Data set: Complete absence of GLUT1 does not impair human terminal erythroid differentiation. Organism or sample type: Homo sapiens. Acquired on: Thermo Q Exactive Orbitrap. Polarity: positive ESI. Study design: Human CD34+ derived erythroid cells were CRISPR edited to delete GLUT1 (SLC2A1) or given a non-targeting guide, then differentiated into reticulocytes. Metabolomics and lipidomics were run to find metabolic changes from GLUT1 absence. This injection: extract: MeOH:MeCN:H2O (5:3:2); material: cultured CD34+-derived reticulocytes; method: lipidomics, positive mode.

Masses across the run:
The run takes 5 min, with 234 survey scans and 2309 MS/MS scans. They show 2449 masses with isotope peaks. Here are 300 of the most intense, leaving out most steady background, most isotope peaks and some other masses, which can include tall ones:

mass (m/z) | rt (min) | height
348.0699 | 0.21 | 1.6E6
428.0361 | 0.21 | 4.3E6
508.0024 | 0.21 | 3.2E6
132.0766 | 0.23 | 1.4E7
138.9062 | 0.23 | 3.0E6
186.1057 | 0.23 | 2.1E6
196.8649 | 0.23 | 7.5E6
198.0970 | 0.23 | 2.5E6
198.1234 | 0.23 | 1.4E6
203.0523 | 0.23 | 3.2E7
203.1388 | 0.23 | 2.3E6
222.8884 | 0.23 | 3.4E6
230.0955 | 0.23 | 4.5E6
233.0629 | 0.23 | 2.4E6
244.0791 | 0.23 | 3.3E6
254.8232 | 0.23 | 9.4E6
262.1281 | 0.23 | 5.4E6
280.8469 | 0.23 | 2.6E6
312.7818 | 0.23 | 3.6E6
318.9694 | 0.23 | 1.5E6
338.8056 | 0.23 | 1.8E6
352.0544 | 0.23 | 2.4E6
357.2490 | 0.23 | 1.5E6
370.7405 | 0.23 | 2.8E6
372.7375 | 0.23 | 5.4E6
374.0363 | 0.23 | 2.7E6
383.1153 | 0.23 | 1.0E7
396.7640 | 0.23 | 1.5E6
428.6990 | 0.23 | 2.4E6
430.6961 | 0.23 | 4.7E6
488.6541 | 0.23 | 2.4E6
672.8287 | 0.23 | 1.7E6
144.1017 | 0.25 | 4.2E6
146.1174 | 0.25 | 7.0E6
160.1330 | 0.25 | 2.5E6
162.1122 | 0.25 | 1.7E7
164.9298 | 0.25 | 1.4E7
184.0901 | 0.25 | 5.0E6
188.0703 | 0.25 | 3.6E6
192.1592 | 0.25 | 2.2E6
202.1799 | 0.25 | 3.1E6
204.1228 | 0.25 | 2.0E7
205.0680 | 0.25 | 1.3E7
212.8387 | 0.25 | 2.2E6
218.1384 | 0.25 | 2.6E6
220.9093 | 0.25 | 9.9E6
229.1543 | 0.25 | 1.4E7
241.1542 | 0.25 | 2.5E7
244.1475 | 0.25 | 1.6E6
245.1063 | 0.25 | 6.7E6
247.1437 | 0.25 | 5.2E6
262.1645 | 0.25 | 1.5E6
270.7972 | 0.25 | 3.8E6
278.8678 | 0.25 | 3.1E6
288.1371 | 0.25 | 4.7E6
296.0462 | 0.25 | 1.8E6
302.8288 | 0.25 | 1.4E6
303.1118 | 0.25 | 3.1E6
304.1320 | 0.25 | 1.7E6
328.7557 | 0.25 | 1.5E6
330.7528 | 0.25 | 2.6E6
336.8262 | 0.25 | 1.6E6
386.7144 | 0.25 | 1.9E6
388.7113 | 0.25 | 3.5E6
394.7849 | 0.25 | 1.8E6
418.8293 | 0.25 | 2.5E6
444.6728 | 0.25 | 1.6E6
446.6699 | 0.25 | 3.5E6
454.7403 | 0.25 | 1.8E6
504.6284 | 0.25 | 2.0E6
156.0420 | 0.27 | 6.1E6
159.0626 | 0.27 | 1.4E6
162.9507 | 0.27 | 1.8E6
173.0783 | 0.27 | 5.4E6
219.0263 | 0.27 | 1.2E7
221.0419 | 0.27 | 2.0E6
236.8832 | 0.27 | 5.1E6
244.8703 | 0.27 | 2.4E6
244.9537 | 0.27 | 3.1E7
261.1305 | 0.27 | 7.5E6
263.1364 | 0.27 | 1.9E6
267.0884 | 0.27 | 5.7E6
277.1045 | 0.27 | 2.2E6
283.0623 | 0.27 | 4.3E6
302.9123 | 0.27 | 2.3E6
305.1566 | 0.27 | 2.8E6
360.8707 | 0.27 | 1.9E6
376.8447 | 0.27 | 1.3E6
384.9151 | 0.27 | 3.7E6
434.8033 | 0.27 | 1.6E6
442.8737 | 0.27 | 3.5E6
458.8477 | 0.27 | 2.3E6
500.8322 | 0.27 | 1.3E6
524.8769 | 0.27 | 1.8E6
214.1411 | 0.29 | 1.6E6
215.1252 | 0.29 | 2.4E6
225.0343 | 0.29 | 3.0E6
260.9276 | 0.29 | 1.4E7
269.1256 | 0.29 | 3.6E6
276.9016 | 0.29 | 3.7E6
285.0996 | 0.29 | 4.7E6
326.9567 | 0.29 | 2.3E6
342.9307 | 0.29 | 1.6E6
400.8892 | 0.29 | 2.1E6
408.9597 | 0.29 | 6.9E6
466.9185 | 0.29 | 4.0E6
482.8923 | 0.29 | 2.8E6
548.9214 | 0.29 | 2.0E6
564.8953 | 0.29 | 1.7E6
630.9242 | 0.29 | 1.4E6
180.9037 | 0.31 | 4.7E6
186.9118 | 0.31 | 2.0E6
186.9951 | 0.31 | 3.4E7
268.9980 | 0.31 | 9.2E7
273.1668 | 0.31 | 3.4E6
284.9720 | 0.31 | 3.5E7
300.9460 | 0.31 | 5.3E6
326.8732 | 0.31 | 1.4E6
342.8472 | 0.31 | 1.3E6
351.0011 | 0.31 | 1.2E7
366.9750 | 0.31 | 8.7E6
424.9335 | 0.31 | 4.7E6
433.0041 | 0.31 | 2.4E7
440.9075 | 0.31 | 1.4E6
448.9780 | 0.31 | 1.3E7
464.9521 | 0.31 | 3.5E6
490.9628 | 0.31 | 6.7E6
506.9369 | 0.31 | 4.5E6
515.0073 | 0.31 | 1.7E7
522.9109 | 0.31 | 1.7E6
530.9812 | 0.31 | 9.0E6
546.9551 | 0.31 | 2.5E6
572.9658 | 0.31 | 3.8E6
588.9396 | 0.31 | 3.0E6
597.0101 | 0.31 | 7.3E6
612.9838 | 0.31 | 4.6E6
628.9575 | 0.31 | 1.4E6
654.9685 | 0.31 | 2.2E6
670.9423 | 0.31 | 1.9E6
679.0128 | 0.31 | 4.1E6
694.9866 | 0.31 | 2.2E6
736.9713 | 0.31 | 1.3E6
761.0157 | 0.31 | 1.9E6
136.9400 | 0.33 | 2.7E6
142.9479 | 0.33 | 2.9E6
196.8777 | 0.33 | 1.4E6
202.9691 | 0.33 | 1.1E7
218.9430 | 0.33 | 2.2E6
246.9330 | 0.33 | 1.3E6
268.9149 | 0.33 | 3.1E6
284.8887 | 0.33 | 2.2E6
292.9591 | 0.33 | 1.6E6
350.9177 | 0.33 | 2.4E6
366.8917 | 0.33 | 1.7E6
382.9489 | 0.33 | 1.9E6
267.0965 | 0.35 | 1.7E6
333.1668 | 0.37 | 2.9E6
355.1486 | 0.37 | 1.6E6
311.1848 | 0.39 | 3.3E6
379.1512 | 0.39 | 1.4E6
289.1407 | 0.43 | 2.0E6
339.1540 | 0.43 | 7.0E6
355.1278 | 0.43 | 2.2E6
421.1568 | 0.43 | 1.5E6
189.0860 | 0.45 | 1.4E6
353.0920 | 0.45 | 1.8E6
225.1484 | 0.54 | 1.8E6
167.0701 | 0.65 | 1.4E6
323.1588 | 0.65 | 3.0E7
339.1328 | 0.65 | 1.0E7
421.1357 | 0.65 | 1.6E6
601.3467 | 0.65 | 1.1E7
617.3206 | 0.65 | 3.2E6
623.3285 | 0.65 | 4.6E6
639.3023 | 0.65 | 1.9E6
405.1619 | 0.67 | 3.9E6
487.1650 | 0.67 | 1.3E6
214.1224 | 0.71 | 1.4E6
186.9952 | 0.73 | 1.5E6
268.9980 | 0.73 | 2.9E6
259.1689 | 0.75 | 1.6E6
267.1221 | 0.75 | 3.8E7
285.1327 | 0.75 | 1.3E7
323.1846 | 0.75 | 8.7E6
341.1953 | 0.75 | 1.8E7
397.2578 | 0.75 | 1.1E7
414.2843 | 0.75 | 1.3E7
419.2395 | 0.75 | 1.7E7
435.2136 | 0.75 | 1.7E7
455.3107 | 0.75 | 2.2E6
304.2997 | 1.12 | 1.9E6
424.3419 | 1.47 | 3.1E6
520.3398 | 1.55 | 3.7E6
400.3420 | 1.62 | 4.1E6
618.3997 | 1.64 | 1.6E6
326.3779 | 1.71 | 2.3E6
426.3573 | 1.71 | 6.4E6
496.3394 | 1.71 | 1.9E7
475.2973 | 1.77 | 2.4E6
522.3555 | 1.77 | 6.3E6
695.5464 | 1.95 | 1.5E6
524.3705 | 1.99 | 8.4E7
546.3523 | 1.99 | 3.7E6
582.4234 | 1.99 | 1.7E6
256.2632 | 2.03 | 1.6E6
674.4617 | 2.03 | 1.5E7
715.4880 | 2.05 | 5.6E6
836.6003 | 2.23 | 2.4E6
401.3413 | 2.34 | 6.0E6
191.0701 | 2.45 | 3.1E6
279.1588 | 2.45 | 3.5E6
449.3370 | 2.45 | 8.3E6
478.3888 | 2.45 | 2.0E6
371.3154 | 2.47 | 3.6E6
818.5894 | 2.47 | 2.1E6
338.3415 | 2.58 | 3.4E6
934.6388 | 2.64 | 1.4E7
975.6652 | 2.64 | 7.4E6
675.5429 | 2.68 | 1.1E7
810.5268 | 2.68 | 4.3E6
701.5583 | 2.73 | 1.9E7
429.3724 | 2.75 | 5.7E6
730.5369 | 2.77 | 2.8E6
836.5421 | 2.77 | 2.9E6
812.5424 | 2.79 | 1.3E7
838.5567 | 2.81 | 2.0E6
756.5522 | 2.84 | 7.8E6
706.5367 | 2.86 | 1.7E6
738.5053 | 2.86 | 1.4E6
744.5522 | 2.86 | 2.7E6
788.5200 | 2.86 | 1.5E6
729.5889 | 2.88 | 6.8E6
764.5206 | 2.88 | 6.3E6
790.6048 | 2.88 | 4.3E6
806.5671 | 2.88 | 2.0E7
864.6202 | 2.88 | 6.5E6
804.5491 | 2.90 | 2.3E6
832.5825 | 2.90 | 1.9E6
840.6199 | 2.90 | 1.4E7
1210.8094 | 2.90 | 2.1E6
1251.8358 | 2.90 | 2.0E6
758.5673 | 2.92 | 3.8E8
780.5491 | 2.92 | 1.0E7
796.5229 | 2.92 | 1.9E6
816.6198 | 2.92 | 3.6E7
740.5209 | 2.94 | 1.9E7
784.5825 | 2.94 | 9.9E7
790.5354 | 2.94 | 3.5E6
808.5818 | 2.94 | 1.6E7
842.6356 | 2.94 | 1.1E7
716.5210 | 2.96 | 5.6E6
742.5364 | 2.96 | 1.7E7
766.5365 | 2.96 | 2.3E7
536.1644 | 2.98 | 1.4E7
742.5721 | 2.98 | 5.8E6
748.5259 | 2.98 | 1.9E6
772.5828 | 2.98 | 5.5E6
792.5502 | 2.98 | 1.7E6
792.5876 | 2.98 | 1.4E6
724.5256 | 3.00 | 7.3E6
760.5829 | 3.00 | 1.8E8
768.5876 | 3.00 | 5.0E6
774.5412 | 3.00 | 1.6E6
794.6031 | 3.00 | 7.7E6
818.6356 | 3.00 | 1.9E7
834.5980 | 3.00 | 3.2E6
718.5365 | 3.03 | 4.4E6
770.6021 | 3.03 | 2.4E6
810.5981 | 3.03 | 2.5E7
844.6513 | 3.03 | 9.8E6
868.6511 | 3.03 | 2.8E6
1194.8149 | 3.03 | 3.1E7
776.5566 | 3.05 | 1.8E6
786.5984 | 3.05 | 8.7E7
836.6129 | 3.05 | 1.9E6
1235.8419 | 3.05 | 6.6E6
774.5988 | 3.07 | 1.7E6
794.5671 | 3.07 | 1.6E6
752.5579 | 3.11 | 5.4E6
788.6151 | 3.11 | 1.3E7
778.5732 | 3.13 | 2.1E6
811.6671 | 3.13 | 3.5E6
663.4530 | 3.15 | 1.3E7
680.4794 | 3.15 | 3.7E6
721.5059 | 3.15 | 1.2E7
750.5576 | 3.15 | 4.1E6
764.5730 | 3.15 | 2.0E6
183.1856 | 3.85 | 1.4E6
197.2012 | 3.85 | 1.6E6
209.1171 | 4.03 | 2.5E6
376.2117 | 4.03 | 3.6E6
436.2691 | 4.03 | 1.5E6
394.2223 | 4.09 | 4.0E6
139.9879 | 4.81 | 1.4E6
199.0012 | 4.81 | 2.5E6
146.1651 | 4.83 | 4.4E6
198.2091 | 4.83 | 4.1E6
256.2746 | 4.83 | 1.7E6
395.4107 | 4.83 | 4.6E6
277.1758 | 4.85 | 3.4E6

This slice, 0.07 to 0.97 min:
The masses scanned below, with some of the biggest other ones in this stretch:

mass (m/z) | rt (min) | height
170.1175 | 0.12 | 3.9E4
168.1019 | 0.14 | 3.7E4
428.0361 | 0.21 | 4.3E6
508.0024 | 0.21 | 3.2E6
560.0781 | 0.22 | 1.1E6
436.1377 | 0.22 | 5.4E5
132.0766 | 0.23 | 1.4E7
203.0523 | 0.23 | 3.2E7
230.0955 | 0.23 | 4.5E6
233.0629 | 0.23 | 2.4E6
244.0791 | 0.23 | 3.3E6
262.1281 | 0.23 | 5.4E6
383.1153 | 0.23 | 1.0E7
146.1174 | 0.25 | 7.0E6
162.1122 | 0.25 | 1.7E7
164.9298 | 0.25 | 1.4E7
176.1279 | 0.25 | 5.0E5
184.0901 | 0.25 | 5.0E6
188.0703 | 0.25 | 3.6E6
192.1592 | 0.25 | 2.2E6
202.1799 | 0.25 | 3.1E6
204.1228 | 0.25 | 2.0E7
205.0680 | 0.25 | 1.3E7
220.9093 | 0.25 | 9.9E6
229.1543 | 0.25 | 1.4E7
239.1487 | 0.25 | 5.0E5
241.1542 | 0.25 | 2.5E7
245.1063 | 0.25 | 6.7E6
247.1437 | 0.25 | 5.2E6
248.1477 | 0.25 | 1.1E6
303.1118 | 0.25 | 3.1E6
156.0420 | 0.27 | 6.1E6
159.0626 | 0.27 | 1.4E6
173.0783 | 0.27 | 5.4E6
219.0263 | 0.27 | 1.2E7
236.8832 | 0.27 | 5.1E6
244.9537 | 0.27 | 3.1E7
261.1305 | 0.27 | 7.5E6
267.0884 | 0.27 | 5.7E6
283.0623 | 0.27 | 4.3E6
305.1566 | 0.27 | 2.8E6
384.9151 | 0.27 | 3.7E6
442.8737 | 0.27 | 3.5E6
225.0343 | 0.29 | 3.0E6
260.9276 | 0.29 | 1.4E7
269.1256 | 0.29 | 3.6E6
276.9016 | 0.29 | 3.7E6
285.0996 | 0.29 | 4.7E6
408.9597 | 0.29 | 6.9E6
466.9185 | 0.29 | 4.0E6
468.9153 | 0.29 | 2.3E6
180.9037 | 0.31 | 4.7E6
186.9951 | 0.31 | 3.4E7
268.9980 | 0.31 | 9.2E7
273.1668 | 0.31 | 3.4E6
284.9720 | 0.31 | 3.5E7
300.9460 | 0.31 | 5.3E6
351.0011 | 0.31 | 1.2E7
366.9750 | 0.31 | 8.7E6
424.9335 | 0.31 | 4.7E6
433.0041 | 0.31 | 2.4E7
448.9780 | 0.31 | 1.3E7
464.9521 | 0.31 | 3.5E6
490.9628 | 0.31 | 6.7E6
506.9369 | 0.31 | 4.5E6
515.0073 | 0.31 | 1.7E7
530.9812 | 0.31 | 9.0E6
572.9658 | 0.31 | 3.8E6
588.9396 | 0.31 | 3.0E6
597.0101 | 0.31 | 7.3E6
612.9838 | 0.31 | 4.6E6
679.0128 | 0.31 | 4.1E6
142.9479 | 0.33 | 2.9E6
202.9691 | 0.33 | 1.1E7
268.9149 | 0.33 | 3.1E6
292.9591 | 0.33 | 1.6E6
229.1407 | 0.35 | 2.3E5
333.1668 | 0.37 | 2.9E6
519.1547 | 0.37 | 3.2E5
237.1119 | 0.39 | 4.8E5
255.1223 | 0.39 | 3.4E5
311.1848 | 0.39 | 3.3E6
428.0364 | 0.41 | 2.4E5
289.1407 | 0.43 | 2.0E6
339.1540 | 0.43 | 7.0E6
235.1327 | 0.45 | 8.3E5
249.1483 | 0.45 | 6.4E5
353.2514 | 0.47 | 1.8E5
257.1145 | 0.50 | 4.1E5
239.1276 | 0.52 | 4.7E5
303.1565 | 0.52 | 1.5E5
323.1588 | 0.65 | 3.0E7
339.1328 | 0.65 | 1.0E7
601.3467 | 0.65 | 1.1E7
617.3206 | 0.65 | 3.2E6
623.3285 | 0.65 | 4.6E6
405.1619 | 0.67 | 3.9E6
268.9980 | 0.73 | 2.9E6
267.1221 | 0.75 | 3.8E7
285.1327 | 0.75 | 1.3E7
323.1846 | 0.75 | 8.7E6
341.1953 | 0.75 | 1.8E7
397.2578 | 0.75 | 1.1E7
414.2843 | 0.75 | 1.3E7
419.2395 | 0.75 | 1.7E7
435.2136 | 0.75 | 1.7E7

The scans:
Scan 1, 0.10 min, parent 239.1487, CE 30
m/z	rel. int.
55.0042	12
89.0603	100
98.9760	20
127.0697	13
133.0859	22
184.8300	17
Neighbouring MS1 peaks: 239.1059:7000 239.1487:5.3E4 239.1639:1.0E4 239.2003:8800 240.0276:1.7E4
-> Likely pentaethylene glycol, OCCOCCOCCOCCOCCO (C10H22O6, [M+H]+).
Peak formulas, by exact mass: m/z 133.0859 C6H13O3+; m/z 89.0603 C4H9O2+
Ranked candidates for C10H22O6 [M+H]+: pentaethylene glycol, OCCOCCOCCOCCOCCO: 77%; something else: 23%

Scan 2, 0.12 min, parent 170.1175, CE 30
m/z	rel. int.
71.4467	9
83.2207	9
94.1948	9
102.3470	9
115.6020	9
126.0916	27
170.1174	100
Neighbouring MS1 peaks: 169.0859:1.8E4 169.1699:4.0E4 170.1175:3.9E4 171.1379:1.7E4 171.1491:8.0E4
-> The ion is C9H16NO2+. A better scan would help confirm this. The spectrum may be mixed.

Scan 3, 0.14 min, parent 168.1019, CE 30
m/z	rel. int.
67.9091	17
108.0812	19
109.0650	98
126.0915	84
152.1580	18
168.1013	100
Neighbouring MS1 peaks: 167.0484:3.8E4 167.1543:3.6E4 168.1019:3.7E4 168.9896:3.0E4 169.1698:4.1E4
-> The ion is C9H14NO2+.
Peak formulas, by exact mass: m/z 168.1013 precursor; m/z 126.0915 C7H12NO+; m/z 109.0650 C7H9O+; m/z 108.0812 C7H10N+
Ranked candidates for C9H10O2 [M+NH4]+: p-Tolyl acetate, CC(=O)Oc1ccc(C)cc1: 24%; something else: 76%

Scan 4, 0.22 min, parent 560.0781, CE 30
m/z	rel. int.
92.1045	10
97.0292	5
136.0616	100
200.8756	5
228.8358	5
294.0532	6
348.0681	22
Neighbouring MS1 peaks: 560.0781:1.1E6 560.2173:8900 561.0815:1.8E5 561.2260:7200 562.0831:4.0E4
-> Adenosine 5'-diphosphoribose, Nc1ncnc2c1ncn2C1OC(COP(=O)(O)OP(=O)(O)OCC(O)C(O)C(O)C=O)C(O)C1O or a close isomer (C15H23N5O14P2, [M+H]+). Class: Purine nucleotides.
Peak formulas, by exact mass: m/z 97.0292 C5H5O2+
Ranked candidates for C15H23N5O14P2 [M+H]+: Adenosine 5'-diphosphoribose, Nc1ncnc2c1ncn2C1OC(COP(=O)(O)OP(=O)(O)OCC2OC(O)C(O)C2O)C(O)C1O: 13%; something else: 87%

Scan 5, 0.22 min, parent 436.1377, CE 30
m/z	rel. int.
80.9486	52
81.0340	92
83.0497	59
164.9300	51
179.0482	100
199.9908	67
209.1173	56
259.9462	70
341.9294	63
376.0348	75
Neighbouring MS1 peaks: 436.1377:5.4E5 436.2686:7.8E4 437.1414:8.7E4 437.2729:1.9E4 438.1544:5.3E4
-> Unknown.

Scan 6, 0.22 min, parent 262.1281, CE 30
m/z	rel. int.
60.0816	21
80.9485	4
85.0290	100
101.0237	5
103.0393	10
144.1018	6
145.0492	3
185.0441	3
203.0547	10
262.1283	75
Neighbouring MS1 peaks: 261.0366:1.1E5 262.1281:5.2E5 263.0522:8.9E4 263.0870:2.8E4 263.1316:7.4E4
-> CAR 4:1;O2, C11H19NO6, [M+H]+ (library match). Belongs to acylcarnitine.
Peak formulas, by exact mass: m/z 262.1283 precursor; m/z 203.0547 C8H11O6+; m/z 185.0441 C8H9O5+; m/z 144.1018 C7H14NO2+; m/z 103.0393 C4H7O3+; m/z 101.0237 C4H5O3+; m/z 85.0290 C4H5O2+; m/z 60.0816 C3H10N+

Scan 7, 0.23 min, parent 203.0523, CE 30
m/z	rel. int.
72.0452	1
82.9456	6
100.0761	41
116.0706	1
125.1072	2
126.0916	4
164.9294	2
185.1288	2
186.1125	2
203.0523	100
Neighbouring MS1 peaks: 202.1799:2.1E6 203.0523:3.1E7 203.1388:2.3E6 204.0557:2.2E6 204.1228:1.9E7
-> Tentative composition C6H12NaO6+.

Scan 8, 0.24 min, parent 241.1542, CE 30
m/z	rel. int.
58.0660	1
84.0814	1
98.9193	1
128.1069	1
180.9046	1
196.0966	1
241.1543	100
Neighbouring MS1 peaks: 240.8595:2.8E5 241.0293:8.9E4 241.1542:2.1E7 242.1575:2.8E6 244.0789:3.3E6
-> The ion is C12H21N2O3+. Class: Carboxylic acids and derivatives.
Peak formulas, by exact mass: m/z 241.1543 precursor; m/z 196.0966 C10H14NO3+; m/z 128.1069 C7H14NO+; m/z 84.0814 C5H10N+; m/z 58.0660 C3H8N+

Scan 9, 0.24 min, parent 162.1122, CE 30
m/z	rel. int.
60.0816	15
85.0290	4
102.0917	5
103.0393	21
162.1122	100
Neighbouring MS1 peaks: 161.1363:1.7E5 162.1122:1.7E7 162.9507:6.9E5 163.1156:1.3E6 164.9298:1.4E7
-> The ion is C7H16NO3+.
Peak formulas, by exact mass: m/z 162.1122 precursor; m/z 103.0393 C4H7O3+; m/z 102.0917 C5H12NO+; m/z 85.0290 C4H5O2+; m/z 60.0816 C3H10N+

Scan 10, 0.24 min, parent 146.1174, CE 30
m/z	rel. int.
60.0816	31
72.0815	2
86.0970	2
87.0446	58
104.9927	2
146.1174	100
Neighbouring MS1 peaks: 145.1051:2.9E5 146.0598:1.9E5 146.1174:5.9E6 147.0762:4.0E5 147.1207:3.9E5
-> The ion is C7H16NO2+.
Peak formulas, by exact mass: m/z 146.1174 precursor; m/z 87.0446 C4H7O2+; m/z 86.0970 C5H12N+; m/z 60.0816 C3H10N+

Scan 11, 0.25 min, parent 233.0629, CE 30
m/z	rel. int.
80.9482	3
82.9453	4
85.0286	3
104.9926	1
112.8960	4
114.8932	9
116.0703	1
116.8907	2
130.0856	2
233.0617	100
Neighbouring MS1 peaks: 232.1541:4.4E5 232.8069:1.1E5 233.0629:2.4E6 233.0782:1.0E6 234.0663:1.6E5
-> Unassigned.

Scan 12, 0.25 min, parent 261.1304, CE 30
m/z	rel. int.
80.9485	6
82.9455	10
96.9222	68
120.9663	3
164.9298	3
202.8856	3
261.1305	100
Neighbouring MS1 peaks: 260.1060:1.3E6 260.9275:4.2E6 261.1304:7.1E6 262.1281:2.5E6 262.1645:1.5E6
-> Elutes with scan 1, and together they fit one molecule, C10H22O6, as [M+H]+ there and [M+Na]+ here. From this scan alone: Likely inorganic or metal-containing ion. The spectrum may be mixed.

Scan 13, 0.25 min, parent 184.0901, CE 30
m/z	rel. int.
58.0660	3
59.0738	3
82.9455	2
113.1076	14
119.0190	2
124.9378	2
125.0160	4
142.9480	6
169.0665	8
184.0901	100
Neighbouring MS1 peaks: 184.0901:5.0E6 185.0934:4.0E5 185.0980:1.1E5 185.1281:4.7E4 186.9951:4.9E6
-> Mass differences fit C3H9N to 125.0160.

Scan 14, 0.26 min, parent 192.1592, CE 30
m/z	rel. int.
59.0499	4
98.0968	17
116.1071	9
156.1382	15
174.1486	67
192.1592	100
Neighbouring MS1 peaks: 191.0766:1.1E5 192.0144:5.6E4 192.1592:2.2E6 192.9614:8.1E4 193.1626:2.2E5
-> [M+H]+, C9H21NO3, CC(O)CN(CC(C)O)CC(C)O, Triisopropanolamine [level 2].
Peak formulas, by exact mass: m/z 192.1592 precursor; m/z 174.1486 C9H20NO2+; m/z 156.1382 C9H18NO+; m/z 116.1071 C6H14NO+; m/z 98.0968 C6H12N+; m/z 59.0499 C3H7O+

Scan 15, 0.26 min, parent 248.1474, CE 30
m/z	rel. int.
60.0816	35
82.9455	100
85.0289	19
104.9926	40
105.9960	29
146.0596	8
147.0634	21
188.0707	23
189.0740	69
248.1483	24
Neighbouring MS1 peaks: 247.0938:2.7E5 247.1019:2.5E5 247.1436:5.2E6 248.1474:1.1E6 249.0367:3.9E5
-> Mass differences fit C3H9N to 189.0740.

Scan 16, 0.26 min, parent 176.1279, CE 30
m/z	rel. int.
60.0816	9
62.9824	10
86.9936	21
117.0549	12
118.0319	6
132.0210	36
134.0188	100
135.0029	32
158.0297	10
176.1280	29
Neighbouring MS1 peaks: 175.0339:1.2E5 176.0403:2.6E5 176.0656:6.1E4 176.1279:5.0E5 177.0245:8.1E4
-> Mass differences fit C3H9N to 117.0549.

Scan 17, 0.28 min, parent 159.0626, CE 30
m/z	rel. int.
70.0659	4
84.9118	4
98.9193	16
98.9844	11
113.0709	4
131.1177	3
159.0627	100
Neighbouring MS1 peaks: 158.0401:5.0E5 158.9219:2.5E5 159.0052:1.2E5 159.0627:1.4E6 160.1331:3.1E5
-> Unassigned.

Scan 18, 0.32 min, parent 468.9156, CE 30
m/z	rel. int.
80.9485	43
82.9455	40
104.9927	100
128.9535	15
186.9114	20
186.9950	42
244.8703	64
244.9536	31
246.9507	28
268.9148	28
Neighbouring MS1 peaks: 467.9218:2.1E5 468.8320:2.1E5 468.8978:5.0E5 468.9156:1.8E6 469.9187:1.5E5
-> Likely inorganic or metal-containing ion.

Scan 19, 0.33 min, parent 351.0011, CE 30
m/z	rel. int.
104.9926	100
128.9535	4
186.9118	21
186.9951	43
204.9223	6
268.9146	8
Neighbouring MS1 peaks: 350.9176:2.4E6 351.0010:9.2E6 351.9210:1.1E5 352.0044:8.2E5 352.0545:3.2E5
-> Reads as salt cluster ion (C8H12O8Na5+).

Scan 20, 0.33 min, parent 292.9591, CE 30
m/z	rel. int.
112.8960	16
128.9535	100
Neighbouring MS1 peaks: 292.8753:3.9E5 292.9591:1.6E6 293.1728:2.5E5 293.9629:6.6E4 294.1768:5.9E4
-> Likely inorganic or metal-containing ion.

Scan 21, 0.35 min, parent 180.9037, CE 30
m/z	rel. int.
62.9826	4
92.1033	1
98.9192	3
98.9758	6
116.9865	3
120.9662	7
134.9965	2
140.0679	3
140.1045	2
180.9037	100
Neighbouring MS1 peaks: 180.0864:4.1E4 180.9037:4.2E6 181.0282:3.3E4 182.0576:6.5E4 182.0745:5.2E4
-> Not annotated.

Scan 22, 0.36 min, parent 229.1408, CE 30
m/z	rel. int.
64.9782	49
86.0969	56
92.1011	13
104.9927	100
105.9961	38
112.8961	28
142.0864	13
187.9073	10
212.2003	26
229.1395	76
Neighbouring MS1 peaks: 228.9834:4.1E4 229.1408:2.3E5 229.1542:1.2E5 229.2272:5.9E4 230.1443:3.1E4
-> Unassigned. The spectrum may be mixed.

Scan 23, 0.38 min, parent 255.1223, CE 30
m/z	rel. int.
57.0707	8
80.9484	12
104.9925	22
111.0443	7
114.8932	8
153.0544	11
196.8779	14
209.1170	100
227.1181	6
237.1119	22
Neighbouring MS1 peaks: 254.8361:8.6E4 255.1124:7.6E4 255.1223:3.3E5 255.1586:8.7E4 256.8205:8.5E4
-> Likely formula C13H18O5 ([M+H]+, ion C13H19O5+). The spectrum may be mixed.
Peak formulas, by exact mass: m/z 237.1119 C13H17O4+; m/z 209.1170 C12H17O3+; m/z 153.0544 C8H9O3+; m/z 111.0443 C6H7O2+; m/z 57.0707 C4H9+

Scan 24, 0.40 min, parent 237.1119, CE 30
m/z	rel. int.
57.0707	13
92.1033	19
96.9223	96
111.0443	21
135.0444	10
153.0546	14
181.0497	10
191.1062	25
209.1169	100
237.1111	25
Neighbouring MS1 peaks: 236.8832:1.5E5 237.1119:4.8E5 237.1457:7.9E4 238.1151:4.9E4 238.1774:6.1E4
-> Elutes with scan 23, and the two masses fit one molecule, C13H18O5, as [M+H]+ there and [M+H-H2O]+ here. That would make the ion C13H17O4+.

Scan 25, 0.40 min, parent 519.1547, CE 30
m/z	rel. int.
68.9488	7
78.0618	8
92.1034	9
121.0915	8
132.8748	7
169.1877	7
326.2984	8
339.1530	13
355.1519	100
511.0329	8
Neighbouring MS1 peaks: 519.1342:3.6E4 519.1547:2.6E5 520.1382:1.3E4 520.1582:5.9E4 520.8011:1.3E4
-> Formula candidates: C22H33O10P2+ 0.22.

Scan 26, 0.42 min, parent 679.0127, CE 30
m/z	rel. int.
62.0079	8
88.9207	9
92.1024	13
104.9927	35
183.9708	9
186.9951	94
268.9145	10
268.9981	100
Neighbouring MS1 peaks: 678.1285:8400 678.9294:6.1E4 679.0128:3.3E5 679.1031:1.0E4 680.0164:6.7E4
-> Reads as salt cluster ion (C16H24O16Na9+).

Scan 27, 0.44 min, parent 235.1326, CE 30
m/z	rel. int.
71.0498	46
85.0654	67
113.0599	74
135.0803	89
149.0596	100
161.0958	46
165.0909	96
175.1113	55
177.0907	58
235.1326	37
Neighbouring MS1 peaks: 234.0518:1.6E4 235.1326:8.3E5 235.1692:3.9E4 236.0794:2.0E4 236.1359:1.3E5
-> Likely formula C14H18O3 ([M+H]+, ion C14H19O3+).
Peak formulas, by exact mass: m/z 235.1326 precursor; m/z 177.0907 C11H13O2+; m/z 175.1113 C12H15O+; m/z 165.0909 C10H13O2+; m/z 161.0958 C11H13O+; m/z 149.0596 C9H9O2+; m/z 135.0803 C9H11O+; m/z 113.0599 C6H9O2+; m/z 85.0654 C5H9O+; m/z 71.0498 C4H7O+

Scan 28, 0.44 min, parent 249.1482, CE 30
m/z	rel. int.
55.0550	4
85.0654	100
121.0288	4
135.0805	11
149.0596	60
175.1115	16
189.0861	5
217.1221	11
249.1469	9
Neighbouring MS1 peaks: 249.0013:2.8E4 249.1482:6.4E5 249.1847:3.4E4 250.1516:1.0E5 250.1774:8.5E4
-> The ion is C15H21O3+.
Peak formulas, by exact mass: m/z 249.1469 precursor; m/z 217.1221 C14H17O2+; m/z 175.1115 C12H15O+; m/z 149.0596 C9H9O2+; m/z 135.0805 C9H11O+; m/z 121.0288 C7H5O2+; m/z 85.0654 C5H9O+; m/z 55.0550 C4H7+
Ranked candidates for C15H20O3 [M+H]+: 1-(4-ethoxyphenyl)-2-(1-methoxycyclobutyl)ethanone, CCOc1ccc(C(=O)CC2(OC)CCC2)cc1: 8%; 1-(4-ethoxyphenyl)-2-(oxan-2-yl)ethanone, CCOc1ccc(C(=O)CC2CCCCO2)cc1: 5%; something else: 87%

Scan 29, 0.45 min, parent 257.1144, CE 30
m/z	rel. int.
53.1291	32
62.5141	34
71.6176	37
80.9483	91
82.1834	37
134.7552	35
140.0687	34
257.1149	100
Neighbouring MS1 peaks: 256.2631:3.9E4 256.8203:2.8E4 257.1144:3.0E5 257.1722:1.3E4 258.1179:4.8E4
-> The ion is C14H18NaO3+. This ion alone may not settle the call. Much of the strong signal is not assigned to this ion.

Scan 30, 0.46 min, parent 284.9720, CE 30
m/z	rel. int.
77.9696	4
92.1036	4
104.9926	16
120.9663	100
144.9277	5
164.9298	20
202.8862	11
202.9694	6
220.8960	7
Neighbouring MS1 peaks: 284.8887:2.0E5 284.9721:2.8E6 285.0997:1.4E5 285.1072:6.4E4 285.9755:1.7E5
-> Likely inorganic or metal-containing ion.

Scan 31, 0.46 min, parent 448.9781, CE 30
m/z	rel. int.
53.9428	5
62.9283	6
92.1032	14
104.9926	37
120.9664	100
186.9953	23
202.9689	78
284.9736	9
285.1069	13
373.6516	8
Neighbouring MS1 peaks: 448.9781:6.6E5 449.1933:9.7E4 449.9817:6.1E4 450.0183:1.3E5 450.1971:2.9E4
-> Likely inorganic or metal-containing ion.

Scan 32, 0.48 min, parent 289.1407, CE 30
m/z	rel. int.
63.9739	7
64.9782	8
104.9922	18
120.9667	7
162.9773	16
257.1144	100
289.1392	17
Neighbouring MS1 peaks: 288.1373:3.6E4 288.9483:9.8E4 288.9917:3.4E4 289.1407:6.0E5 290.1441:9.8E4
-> Tentative composition C15H22NaO4+.

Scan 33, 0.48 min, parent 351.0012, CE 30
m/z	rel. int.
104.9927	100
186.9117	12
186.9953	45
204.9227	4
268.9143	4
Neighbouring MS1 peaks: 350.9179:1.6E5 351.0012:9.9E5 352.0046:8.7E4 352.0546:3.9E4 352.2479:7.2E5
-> Reads as salt cluster ion (C8H12O8Na5+).

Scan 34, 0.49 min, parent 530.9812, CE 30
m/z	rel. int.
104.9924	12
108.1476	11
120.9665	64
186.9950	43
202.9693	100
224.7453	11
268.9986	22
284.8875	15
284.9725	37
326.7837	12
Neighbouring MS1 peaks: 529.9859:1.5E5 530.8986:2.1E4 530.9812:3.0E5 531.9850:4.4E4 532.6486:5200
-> Likely inorganic or metal-containing ion.

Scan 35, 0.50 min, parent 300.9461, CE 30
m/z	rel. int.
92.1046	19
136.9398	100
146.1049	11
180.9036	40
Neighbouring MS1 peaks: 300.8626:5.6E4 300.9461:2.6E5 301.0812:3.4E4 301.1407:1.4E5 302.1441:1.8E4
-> Likely inorganic or metal-containing ion. The spectrum may be mixed.

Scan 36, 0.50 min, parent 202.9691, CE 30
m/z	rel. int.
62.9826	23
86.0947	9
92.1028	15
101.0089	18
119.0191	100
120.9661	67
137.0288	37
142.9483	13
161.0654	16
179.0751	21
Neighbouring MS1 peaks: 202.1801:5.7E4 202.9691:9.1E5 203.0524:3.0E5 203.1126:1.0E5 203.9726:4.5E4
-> Reads as salt cluster ion (C2H6O6PNa2+). A better scan would help confirm this.

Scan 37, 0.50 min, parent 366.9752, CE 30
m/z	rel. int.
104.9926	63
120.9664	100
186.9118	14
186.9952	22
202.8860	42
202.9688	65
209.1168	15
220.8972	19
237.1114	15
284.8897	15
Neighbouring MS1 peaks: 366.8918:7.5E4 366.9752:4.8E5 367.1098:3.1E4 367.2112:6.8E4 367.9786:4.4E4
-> Reads as salt cluster ion (C6H12O10PNa4+).

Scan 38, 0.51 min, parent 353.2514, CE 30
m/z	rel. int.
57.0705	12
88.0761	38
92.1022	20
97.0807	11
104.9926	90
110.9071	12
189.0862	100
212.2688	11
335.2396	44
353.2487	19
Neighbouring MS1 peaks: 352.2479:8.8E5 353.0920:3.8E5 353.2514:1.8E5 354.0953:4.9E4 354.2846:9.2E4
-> Tentative composition C20H34NO4+. What was isolated is the M+1 isotope of that ion. The spectrum may be mixed.

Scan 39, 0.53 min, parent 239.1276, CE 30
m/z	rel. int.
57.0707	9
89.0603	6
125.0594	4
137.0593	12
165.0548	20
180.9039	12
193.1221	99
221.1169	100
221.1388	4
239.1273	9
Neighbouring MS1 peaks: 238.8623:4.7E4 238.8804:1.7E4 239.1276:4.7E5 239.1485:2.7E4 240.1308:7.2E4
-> Likely formula C13H18O4 ([M+H]+, ion C13H19O4+).
Peak formulas, by exact mass: m/z 239.1273 precursor; m/z 193.1221 C12H17O2+; m/z 165.0548 C9H9O3+; m/z 137.0593 C8H9O2+; m/z 89.0603 C4H9O2+; m/z 57.0707 C4H9+

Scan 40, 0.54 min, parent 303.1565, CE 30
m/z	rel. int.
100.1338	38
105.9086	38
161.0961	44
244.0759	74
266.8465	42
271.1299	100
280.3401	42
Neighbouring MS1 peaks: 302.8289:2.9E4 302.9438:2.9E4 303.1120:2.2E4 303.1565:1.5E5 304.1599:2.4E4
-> Tentative composition C16H24NaO4+. Much of the strong signal is not assigned to this ion.

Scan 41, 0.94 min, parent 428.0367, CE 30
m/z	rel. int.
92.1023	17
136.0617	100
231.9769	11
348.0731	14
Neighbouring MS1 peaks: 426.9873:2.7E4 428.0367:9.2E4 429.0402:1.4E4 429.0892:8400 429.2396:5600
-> Tentatively Adenosine 5'-diphosphate, Nc1ncnc2c1ncn2C1OC(COP(=O)(O)OP(=O)(O)O)C(O)C1O (C10H15N5O10P2, [M+H]+). Class: Purine nucleotides.
Ranked candidates for C10H15N5O10P2 [M+H]+: Adenosine 5'-diphosphate, Nc1ncnc2c1ncn2C1OC(COP(=O)(O)OP(=O)(O)O)C(O)C1O: 50%; Adenosine 3',5'-diphosphate, Nc1ncnc2c1ncn2C1OC(COP(=O)(O)O)C(OP(=O)(O)O)C1O: 5%; Nc1ncnc2c1ncn2C1OC(COP(=O)(O)O)C(O)(P(=O)(O)O)C1O: 3%; something else: 42%

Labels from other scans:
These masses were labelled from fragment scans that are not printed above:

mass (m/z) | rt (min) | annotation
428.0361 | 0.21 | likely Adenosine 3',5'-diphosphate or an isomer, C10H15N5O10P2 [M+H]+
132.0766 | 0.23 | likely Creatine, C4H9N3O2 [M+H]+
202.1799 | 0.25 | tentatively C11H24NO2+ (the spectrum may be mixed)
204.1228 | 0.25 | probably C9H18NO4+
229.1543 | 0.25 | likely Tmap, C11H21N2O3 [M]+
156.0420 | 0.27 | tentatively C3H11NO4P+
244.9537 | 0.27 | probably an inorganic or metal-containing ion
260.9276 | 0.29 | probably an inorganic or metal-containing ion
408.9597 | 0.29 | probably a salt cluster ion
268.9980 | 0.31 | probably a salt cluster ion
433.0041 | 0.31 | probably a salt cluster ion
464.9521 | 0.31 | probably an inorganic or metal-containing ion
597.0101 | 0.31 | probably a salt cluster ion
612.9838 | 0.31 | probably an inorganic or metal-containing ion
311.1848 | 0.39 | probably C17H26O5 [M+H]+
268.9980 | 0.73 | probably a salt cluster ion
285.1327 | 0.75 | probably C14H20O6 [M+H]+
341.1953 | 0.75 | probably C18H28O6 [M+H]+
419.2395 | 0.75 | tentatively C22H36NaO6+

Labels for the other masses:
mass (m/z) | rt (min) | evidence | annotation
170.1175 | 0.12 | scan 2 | probably C9H16NO2+ (the spectrum may be mixed)
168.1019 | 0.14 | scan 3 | C9H14NO2+
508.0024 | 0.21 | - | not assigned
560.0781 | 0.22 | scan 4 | Adenosine 5'-diphosphoribose or an isomer, C15H23N5O14P2 [M+H]+
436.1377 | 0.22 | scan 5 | not assigned
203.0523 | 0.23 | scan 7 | tentatively C6H12NaO6+
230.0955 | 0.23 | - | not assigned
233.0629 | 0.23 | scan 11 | not assigned
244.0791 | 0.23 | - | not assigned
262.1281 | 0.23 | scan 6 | putatively CAR 4:1;O2, C11H19NO6 [M+H]+
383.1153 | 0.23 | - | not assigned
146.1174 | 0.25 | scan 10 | C7H16NO2+
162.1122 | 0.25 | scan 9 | C7H16NO3+
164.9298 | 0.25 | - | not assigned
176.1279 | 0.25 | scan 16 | not assigned
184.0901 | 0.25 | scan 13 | not assigned
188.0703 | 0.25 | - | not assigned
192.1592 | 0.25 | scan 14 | putatively Triisopropanolamine, C9H21NO3 [M+H]+, usually a lab contaminant
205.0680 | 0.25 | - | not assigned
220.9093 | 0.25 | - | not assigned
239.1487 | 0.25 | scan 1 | likely pentaethylene glycol, C10H22O6 [M+H]+, usually a lab contaminant
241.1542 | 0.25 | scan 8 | C12H21N2O3+
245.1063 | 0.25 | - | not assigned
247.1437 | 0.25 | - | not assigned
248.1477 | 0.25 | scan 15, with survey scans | probably an isotope peak of 247.1437
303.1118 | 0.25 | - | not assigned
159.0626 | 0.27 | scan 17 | not assigned
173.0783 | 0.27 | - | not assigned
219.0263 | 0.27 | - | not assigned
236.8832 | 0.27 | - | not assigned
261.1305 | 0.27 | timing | probably [M+Na]+ of the molecule that gives 239.1487 (likely pentaethylene glycol), usually a lab contaminant
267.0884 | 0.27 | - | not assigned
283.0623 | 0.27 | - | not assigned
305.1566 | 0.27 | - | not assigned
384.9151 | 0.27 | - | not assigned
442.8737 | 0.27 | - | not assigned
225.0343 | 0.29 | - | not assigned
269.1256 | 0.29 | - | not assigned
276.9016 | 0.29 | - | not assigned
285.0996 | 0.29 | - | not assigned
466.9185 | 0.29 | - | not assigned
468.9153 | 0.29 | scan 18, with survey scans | probably an isotope peak of 466.9185
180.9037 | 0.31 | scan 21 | not assigned
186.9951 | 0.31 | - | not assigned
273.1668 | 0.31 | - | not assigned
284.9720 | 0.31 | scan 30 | probably an inorganic or metal-containing ion
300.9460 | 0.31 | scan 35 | probably an inorganic or metal-containing ion
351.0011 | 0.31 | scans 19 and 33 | probably a salt cluster ion
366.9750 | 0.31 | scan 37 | probably a salt cluster ion
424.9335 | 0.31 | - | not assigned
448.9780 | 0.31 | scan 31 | probably an inorganic or metal-containing ion
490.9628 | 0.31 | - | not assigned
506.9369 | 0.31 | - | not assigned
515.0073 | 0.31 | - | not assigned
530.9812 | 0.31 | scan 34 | probably an inorganic or metal-containing ion
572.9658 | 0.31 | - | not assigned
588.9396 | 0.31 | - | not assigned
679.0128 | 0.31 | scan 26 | probably a salt cluster ion
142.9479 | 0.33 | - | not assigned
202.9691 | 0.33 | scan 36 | probably a salt cluster ion
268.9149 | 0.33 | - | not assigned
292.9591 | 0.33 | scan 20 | probably an inorganic or metal-containing ion
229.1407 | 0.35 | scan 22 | not assigned
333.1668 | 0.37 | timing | probably [M+Na]+ of the molecule that gives 311.1848 (C17H26O5)
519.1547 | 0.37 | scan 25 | not assigned
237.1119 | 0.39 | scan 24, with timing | probably [M+H-H2O]+ of the molecule that gives 255.1223 (C13H18O5)
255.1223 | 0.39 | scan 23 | probably C13H18O5 [M+H]+ (the spectrum may be mixed)
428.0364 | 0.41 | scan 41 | tentatively Adenosine 5'-diphosphate, C10H15N5O10P2 [M+H]+
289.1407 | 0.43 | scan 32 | tentatively C15H22NaO4+
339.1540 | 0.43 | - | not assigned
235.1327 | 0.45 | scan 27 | probably C14H18O3 [M+H]+
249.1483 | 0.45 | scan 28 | C15H21O3+
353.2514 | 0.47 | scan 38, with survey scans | probably an isotope peak of 352.2479
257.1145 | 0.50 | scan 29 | probably C14H18NaO3+ (the spectrum may be mixed)
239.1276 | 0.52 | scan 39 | probably C13H18O4 [M+H]+
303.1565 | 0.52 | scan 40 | tentatively C16H24NaO4+ (the spectrum may be mixed)
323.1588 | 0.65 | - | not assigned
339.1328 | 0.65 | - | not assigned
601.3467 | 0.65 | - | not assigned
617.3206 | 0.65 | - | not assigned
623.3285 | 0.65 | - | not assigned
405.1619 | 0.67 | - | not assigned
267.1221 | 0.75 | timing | probably [M+H-H2O]+ of the molecule that gives 285.1327 (C14H20O6)
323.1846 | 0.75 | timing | probably [M+H-H2O]+ of the molecule that gives 341.1953 (C18H28O6)
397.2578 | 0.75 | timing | probably [M+H]+ of the molecule that gives 419.2395 (tentatively C22H36O6)
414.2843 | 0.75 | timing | probably [M+NH4]+ of the molecule that gives 419.2395 (tentatively C22H36O6)
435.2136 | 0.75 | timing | probably [M+K]+ of the molecule that gives 419.2395 (tentatively C22H36O6)

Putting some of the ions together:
- At 0.25 min, 2 masses probably come from one molecule, likely pentaethylene glycol (C10H22O6), usually a lab contaminant: 239.1487 [M+H]+ and 261.1305 [M+Na]+.
- At 0.39 min, 2 masses probably come from one molecule, C13H18O5: 255.1223 [M+H]+ and 237.1119 [M+H-H2O]+.
- At 0.39 min, 2 masses probably come from one molecule, C17H26O5: 311.1848 [M+H]+ and 333.1668 [M+Na]+.
- At 0.75 min, 2 masses probably come from one molecule, C18H28O6: 341.1953 [M+H]+ and 323.1846 [M+H-H2O]+.
- At 0.75 min, 2 masses probably come from one molecule, C14H20O6: 285.1327 [M+H]+ and 267.1221 [M+H-H2O]+.
- At 0.75 min, 4 masses probably come from one molecule, C22H36O6: 419.2395 [M+Na]+, 397.2578 [M+H]+, 414.2843 [M+NH4]+ and 435.2136 [M+K]+.